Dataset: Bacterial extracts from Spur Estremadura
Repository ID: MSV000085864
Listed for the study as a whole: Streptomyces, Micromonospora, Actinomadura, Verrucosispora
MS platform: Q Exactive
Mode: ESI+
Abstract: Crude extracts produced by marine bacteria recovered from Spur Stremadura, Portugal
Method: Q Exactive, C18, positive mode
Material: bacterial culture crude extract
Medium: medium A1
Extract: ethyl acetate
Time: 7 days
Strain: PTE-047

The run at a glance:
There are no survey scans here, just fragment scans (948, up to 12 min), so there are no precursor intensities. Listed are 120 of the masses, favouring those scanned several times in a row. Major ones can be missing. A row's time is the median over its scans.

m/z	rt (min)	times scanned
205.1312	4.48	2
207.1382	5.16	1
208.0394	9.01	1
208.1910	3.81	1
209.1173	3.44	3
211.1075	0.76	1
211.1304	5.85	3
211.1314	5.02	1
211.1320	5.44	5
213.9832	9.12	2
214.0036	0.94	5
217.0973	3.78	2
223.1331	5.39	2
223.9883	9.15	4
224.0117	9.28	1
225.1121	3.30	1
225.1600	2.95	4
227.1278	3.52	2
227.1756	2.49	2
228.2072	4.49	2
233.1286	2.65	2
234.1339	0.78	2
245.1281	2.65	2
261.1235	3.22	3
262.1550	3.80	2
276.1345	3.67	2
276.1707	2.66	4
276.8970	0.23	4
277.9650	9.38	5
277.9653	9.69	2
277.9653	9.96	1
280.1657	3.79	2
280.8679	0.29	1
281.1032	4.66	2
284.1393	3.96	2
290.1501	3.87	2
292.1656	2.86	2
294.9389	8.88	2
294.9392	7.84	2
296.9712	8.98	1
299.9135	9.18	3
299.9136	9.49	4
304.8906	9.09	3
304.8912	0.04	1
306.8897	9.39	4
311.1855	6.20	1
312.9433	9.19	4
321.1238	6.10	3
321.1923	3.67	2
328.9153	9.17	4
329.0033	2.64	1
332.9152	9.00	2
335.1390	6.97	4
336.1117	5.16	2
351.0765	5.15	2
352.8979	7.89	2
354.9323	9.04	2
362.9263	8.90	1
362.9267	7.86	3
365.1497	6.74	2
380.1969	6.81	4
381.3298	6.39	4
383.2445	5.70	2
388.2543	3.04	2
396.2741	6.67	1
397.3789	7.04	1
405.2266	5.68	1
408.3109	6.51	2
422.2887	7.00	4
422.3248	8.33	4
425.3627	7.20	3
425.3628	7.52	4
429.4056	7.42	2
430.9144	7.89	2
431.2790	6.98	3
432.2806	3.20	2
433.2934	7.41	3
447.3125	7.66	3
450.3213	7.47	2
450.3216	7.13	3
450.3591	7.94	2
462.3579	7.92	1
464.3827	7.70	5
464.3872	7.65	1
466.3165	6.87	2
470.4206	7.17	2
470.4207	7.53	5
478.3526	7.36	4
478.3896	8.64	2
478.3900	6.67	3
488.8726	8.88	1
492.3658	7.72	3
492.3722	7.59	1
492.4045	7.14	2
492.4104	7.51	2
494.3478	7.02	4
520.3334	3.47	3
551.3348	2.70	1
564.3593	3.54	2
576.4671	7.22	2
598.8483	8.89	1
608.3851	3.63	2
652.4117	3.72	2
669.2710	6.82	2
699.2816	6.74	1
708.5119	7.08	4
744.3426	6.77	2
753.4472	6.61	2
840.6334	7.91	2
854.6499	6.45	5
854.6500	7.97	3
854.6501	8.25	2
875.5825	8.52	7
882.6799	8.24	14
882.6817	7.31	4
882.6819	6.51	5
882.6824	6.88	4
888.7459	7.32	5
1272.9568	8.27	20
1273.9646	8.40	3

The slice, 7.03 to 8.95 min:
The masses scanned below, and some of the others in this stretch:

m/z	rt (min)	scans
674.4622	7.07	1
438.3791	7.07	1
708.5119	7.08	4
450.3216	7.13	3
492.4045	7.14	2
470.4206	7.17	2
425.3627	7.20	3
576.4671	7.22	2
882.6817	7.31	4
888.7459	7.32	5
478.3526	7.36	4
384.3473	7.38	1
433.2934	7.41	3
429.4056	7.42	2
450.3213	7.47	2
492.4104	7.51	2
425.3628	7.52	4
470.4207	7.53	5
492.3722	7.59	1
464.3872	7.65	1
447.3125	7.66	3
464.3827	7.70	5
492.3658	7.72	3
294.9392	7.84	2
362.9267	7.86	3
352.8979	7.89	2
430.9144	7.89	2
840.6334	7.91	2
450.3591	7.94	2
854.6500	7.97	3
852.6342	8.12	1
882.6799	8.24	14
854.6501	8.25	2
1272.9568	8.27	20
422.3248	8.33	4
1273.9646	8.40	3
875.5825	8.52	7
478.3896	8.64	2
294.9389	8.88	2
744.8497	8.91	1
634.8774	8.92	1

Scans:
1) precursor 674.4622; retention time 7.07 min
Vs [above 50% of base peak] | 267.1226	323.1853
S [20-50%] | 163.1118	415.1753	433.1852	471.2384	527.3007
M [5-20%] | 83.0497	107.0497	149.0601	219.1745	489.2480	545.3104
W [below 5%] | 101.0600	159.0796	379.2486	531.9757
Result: [M+NH4]+ of C39H60O8, probably CC(C)(C)c1cc(CCC(=O)OCC(CO)(CO)COC(=O)CCc2cc(C(C)(C)C)c(O)c(C(C)(C)C)c2)cc(C(C)(C)C)c1O. (p = 0.77).
Chance of each structure for C39H60O8 [M+NH4]+:
  0.77 CC(C)(C)c1cc(CCC(=O)OCC(CO)(CO)COC(=O)CCc2cc(C(C)(C)C)c(O)c(C(C)(C)C)c2)cc(C(C)(C)C)c1O
  0.23 none of these
Fragment ions:
  83.0497 C5H7O+
  101.0600 C5H9O2+
  107.0497 C7H7O+ hydroxybenzyl
  149.0601 C9H9O2+
  163.1118 C11H15O+
  219.1745 C15H23O+
  267.1226 C14H19O5+
  323.1853 C18H27O5+
  379.2486 C22H35O5+
  433.1852 C23H29O8+
  489.2480 C27H37O8+
  545.3104 C31H45O8+

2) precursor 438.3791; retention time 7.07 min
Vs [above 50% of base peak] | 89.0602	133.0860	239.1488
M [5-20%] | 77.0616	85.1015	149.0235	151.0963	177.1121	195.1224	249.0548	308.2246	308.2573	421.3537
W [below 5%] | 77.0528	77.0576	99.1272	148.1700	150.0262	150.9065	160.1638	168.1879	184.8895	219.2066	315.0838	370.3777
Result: C23H52NO6+; most likely C23H48O6 as [M+NH4]+. No structure assigned. (p = 0.94). Class: Organooxygen compounds.
Fragment ions:
  85.1015 C6H13+
  151.0963 C6H15O4+
  195.1224 C8H19O5+
  239.1488 C10H23O6+
  421.3537 C23H49O6+ (loss of NH3)

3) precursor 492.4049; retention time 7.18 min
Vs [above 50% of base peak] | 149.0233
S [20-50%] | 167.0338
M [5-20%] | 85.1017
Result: C30H54NO4+; most likely C30H50O4 as [M+NH4]+. No structure assigned. (p = 0.92). Class: Benzene and substituted derivatives.
Chance of each structure for C30H50O4 [M+NH4]+:
  0.04 Diundecyl phthalate, CCCCCCCCCCCOC(=O)c1ccccc1C(=O)OCCCCCCCCCCC
  0.03 bis(9-methyldecyl) benzene-1,4-dicarboxylate, CC(C)CCCCCCCCOC(=O)c1ccc(C(=O)OCCCCCCCCC(C)C)cc1
  0.03 CCCCCCCCCCCCOC(=O)c1ccc(C(=O)OCCCCCCCCCC)cc1 (in silico)
  0.90 none of these
Fragment ions:
  85.1017 C6H13+
  149.0233 C8H5O3+
  167.0338 C8H7O4+

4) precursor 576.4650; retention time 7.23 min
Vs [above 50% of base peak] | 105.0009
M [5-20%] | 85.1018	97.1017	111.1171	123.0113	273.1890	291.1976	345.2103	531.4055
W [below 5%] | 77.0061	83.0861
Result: C32H66NO5S+; most likely C32H62O5S as [M+NH4]+. No structure assigned. (p = 0.94). Class: Carboxylic acids and derivatives.
Fragment ions:
  77.0061 C2H5OS+
  83.0861 C6H11+
  85.1018 C6H13+
  97.1017 C7H13+
  105.0009 C3H5O2S+
  111.1171 C8H15+
  123.0113 C3H7O3S+
  273.1890 C15H29O2S+

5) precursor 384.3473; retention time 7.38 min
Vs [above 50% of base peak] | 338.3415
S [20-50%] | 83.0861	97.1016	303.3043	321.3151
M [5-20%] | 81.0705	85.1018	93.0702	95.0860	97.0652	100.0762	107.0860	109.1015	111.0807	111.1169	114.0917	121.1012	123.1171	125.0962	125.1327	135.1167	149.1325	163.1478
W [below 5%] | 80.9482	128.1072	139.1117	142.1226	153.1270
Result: C23H46NO3+; most likely C23H45NO3 as [M+H]+. No structure assigned. (p = 0.98).
Chance of each structure for C23H45NO3 [M+H]+:
  0.14 23-amino-23-oxotricosanoic acid, NC(=O)CCCCCCCCCCCCCCCCCCCCCC(=O)O
  0.86 none of these
Fragment ions:
  81.0705 C6H9+
  83.0861 C6H11+
  85.1018 C6H13+
  93.0702 C7H9+
  95.0860 C7H11+
  97.0652 C6H9O+
  97.1016 C7H13+
  100.0762 C5H10NO+
  107.0860 C8H11+
  109.1015 C8H13+
  111.0807 C7H11O+
  111.1169 C8H15+
  114.0917 C6H12NO+
  121.1012 C9H13+
  123.1171 C9H15+
  125.0962 C8H13O+
  125.1327 C9H17+
  128.1072 C7H14NO+
  135.1167 C10H15+
  142.1226 C8H16NO+
  149.1325 C11H17+
  163.1478 C12H19+
  303.3043 C22H39+
  321.3151 C22H41O+ (loss of CH5NO2)
  338.3415 C22H44NO+ (loss of CH2O2)

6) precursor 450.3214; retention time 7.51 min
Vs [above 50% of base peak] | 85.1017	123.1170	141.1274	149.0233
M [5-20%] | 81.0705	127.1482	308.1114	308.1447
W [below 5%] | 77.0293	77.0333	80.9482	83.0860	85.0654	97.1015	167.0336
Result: C26H44NO5+; most likely C26H40O5 as [M+NH4]+. No structure assigned. (p = 0.95). Class: Benzene and substituted derivatives.
Fragment ions:
  81.0705 C6H9+
  83.0860 C6H11+
  85.0654 C5H9O+
  85.1017 C6H13+
  97.1015 C7H13+
  123.1170 C9H15+
  127.1482 C9H19+
  141.1274 C9H17O+
  149.0233 C8H5O3+

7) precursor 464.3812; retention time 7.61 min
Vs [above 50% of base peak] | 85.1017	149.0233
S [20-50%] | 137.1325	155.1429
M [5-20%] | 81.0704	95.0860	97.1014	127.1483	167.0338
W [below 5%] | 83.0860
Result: By mass alone: 137.1325 C10H17+, 127.1483 C9H19+, 97.1014 C7H13+, 95.0860 C7H11+, 85.1017 C6H13+, 81.0704 C6H9+. No confident formula. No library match.

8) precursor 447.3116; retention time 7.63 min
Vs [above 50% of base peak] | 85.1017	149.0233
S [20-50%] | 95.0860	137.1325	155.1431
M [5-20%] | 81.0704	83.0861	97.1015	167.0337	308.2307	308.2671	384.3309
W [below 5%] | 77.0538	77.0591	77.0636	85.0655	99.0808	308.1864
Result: C27H43O5+; most likely C27H42O5 as [M+H]+. No structure assigned. (p = 0.73).
Fragment ions:
  77.0591 C3H9O2+
  81.0704 C6H9+
  83.0861 C6H11+
  85.0655 C5H9O+
  85.1017 C6H13+
  95.0860 C7H11+
  97.1015 C7H13+
  99.0808 C6H11O+
  137.1325 C10H17+
  149.0233 C8H5O3+
  155.1431 C10H19O+
  167.0337 C8H7O4+

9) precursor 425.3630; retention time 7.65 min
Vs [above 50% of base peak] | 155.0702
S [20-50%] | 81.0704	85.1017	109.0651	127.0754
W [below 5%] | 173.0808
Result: [M+H]+ of C26H48O4, probably DINCH, CC(C)CCCCCCOC(=O)C1CCCCC1C(=O)OCCCCCCC(C)C. (p = 0.82). Class: Fatty Acyls.
Chance of each structure for C26H48O4 [M+H]+:
  0.82 DINCH, CC(C)CCCCCCOC(=O)C1CCCCC1C(=O)OCCCCCCC(C)C
  0.04 dinonyl cyclohexane-1,2-dicarboxylate, CCCCCCCCCOC(=O)C1CCCCC1C(=O)OCCCCCCCCC
  0.14 none of these
Fragment ions:
  81.0704 C6H9+
  85.1017 C6H13+
  109.0651 C7H9O+
  127.0754 C7H11O2+
  155.0702 C8H11O3+

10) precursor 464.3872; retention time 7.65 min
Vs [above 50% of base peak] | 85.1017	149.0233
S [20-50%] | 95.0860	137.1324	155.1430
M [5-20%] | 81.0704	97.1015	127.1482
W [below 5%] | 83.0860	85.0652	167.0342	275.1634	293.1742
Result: By mass alone: 137.1324 C10H17+, 127.1482 C9H19+, 97.1015 C7H13+, 95.0860 C7H11+, 85.1017 C6H13+, 81.0704 C6H9+. No confident formula. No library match.

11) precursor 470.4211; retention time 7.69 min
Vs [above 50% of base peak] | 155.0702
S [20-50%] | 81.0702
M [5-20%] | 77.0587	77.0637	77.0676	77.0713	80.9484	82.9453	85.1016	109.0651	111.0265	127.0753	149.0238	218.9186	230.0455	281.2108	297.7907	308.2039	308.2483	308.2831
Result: C28H56NO4+; most likely C28H52O4 as [M+NH4]+. No structure assigned. A better scan would help confirm this. (p = 0.91).
Chance of each structure for C28H52O4 [M+NH4]+:
  0.12 1-O-nonyl 2-O-undecyl cyclohexane-1,2-dicarboxylate, CCCCCCCCCCCOC(=O)C1CCCCC1C(=O)OCCCCCCCCC
  0.10 CC(C)CCCCCCCCOC(=O)C1CCCCC1C(=O)OCCCCCCC(C)C
  0.10 bis(8-methylnonyl) cyclohexane-1,2-dicarboxylate, CC(C)CCCCCCCOC(=O)C1CCCCC1C(=O)OCCCCCCCC(C)C
  0.03 1-O-decyl 2-O-(8-methylnonyl) cyclohexane-1,2-dicarboxylate, CCCCCCCCCCOC(=O)C1CCCCC1C(=O)OCCCCCCCC(C)C
  0.03 bis(8-methylnonyl) cyclohexane-1,4-dicarboxylate, CC(C)CCCCCCCOC(=O)C1CCC(C(=O)OCCCCCCCC(C)C)CC1
  0.62 none of these
Fragment ions:
  81.0702 C6H9+
  85.1016 C6H13+
  109.0651 C7H9O+
  127.0753 C7H11O2+
  155.0702 C8H11O3+

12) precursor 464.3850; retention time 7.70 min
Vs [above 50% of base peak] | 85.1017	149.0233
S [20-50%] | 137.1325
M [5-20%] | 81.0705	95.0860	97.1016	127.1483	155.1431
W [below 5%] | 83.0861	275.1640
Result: By mass alone: 137.1325 C10H17+, 127.1483 C9H19+, 97.1016 C7H13+, 95.0860 C7H11+, 85.1017 C6H13+, 81.0705 C6H9+. Candidate ion formulas, none certain: C25H55NO4P+, score 0.14. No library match.

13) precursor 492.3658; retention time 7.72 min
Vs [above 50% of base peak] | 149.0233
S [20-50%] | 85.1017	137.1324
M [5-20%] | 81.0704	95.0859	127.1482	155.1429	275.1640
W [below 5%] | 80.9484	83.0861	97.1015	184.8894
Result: By mass alone: 137.1324 C10H17+, 127.1482 C9H19+, 95.0859 C7H11+, 85.1017 C6H13+, 81.0704 C6H9+. No confident formula. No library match.

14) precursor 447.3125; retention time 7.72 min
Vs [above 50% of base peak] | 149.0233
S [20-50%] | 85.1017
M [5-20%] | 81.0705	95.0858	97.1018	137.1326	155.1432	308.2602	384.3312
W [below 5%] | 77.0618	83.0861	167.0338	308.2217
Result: Best ion formula, uncertain: C27H43O5+. A better scan would help confirm this. (p = 0.84).
Fragment ions:
  81.0705 C6H9+
  85.1017 C6H13+
  95.0858 C7H11+
  97.1018 C7H13+
  137.1326 C10H17+
  149.0233 C8H5O3+
  155.1432 C10H19O+

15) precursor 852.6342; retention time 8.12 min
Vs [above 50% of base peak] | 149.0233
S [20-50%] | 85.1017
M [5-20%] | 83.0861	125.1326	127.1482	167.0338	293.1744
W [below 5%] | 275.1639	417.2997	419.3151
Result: By mass alone: 127.1482 C9H19+, 125.1326 C9H17+, 85.1017 C6H13+, 83.0861 C6H11+. No confident formula. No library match.

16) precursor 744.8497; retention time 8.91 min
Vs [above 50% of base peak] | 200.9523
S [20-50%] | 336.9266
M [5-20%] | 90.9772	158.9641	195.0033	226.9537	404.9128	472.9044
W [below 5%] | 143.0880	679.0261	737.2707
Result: Probably not a sample metabolite as such: salt cluster ion, C8H13O22PNa11+. (p = 0.62)

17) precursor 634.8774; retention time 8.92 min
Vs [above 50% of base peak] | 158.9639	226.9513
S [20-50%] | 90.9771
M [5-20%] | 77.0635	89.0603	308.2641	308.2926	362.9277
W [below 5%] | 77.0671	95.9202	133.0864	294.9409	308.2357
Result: Reads as salt cluster ion. (p = 0.80)

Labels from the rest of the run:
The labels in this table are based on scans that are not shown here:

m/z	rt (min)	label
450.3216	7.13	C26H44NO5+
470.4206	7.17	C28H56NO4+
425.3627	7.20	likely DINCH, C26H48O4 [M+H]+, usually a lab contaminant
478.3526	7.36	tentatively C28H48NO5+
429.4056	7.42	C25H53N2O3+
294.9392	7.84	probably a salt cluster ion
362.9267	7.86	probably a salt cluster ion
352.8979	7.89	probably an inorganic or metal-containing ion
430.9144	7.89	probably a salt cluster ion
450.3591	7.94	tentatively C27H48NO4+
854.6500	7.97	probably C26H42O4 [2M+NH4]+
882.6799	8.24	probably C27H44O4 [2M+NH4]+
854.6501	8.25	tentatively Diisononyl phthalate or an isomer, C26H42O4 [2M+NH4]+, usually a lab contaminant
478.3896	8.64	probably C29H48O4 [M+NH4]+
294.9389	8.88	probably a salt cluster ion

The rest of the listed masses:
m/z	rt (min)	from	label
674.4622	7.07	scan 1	likely CC(C)(C)c1cc(CCC(=O)OCC(CO)(CO)COC(=O)CCc2cc(C(C)(C)C)c(O)c(C(C)(C)C)c2)cc(C(C)(C)C)c1O, C39H60O8 [M+NH4]+, usually a lab contaminant
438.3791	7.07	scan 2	probably C23H48O6 [M+NH4]+
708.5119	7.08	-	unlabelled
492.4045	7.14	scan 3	probably C30H50O4 [M+NH4]+
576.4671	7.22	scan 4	probably C32H62O5S [M+NH4]+
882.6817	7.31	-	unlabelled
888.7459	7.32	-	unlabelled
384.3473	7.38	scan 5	probably C23H45NO3 [M+H]+
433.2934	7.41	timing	probably [M+H]+ of the molecule that gives 450.3213 (C26H40O5)
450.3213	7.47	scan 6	probably C26H40O5 [M+NH4]+
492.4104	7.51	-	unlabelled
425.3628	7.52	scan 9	likely DINCH, C26H48O4 [M+H]+, usually a lab contaminant
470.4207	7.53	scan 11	probably C28H52O4 [M+NH4]+
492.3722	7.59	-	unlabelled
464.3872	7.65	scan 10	unlabelled
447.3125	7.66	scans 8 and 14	probably C27H42O5 [M+H]+
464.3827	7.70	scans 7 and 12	unlabelled
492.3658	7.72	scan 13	unlabelled
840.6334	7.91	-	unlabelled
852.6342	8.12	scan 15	unlabelled
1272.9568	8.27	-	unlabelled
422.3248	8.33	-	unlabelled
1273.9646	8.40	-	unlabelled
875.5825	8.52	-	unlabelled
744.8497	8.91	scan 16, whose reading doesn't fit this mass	unlabelled
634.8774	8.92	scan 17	probably a salt cluster ion

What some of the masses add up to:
- At 7.47 min, 2 masses probably come from one molecule, C26H40O5: 450.3213 [M+NH4]+ and 433.2934 [M+H]+.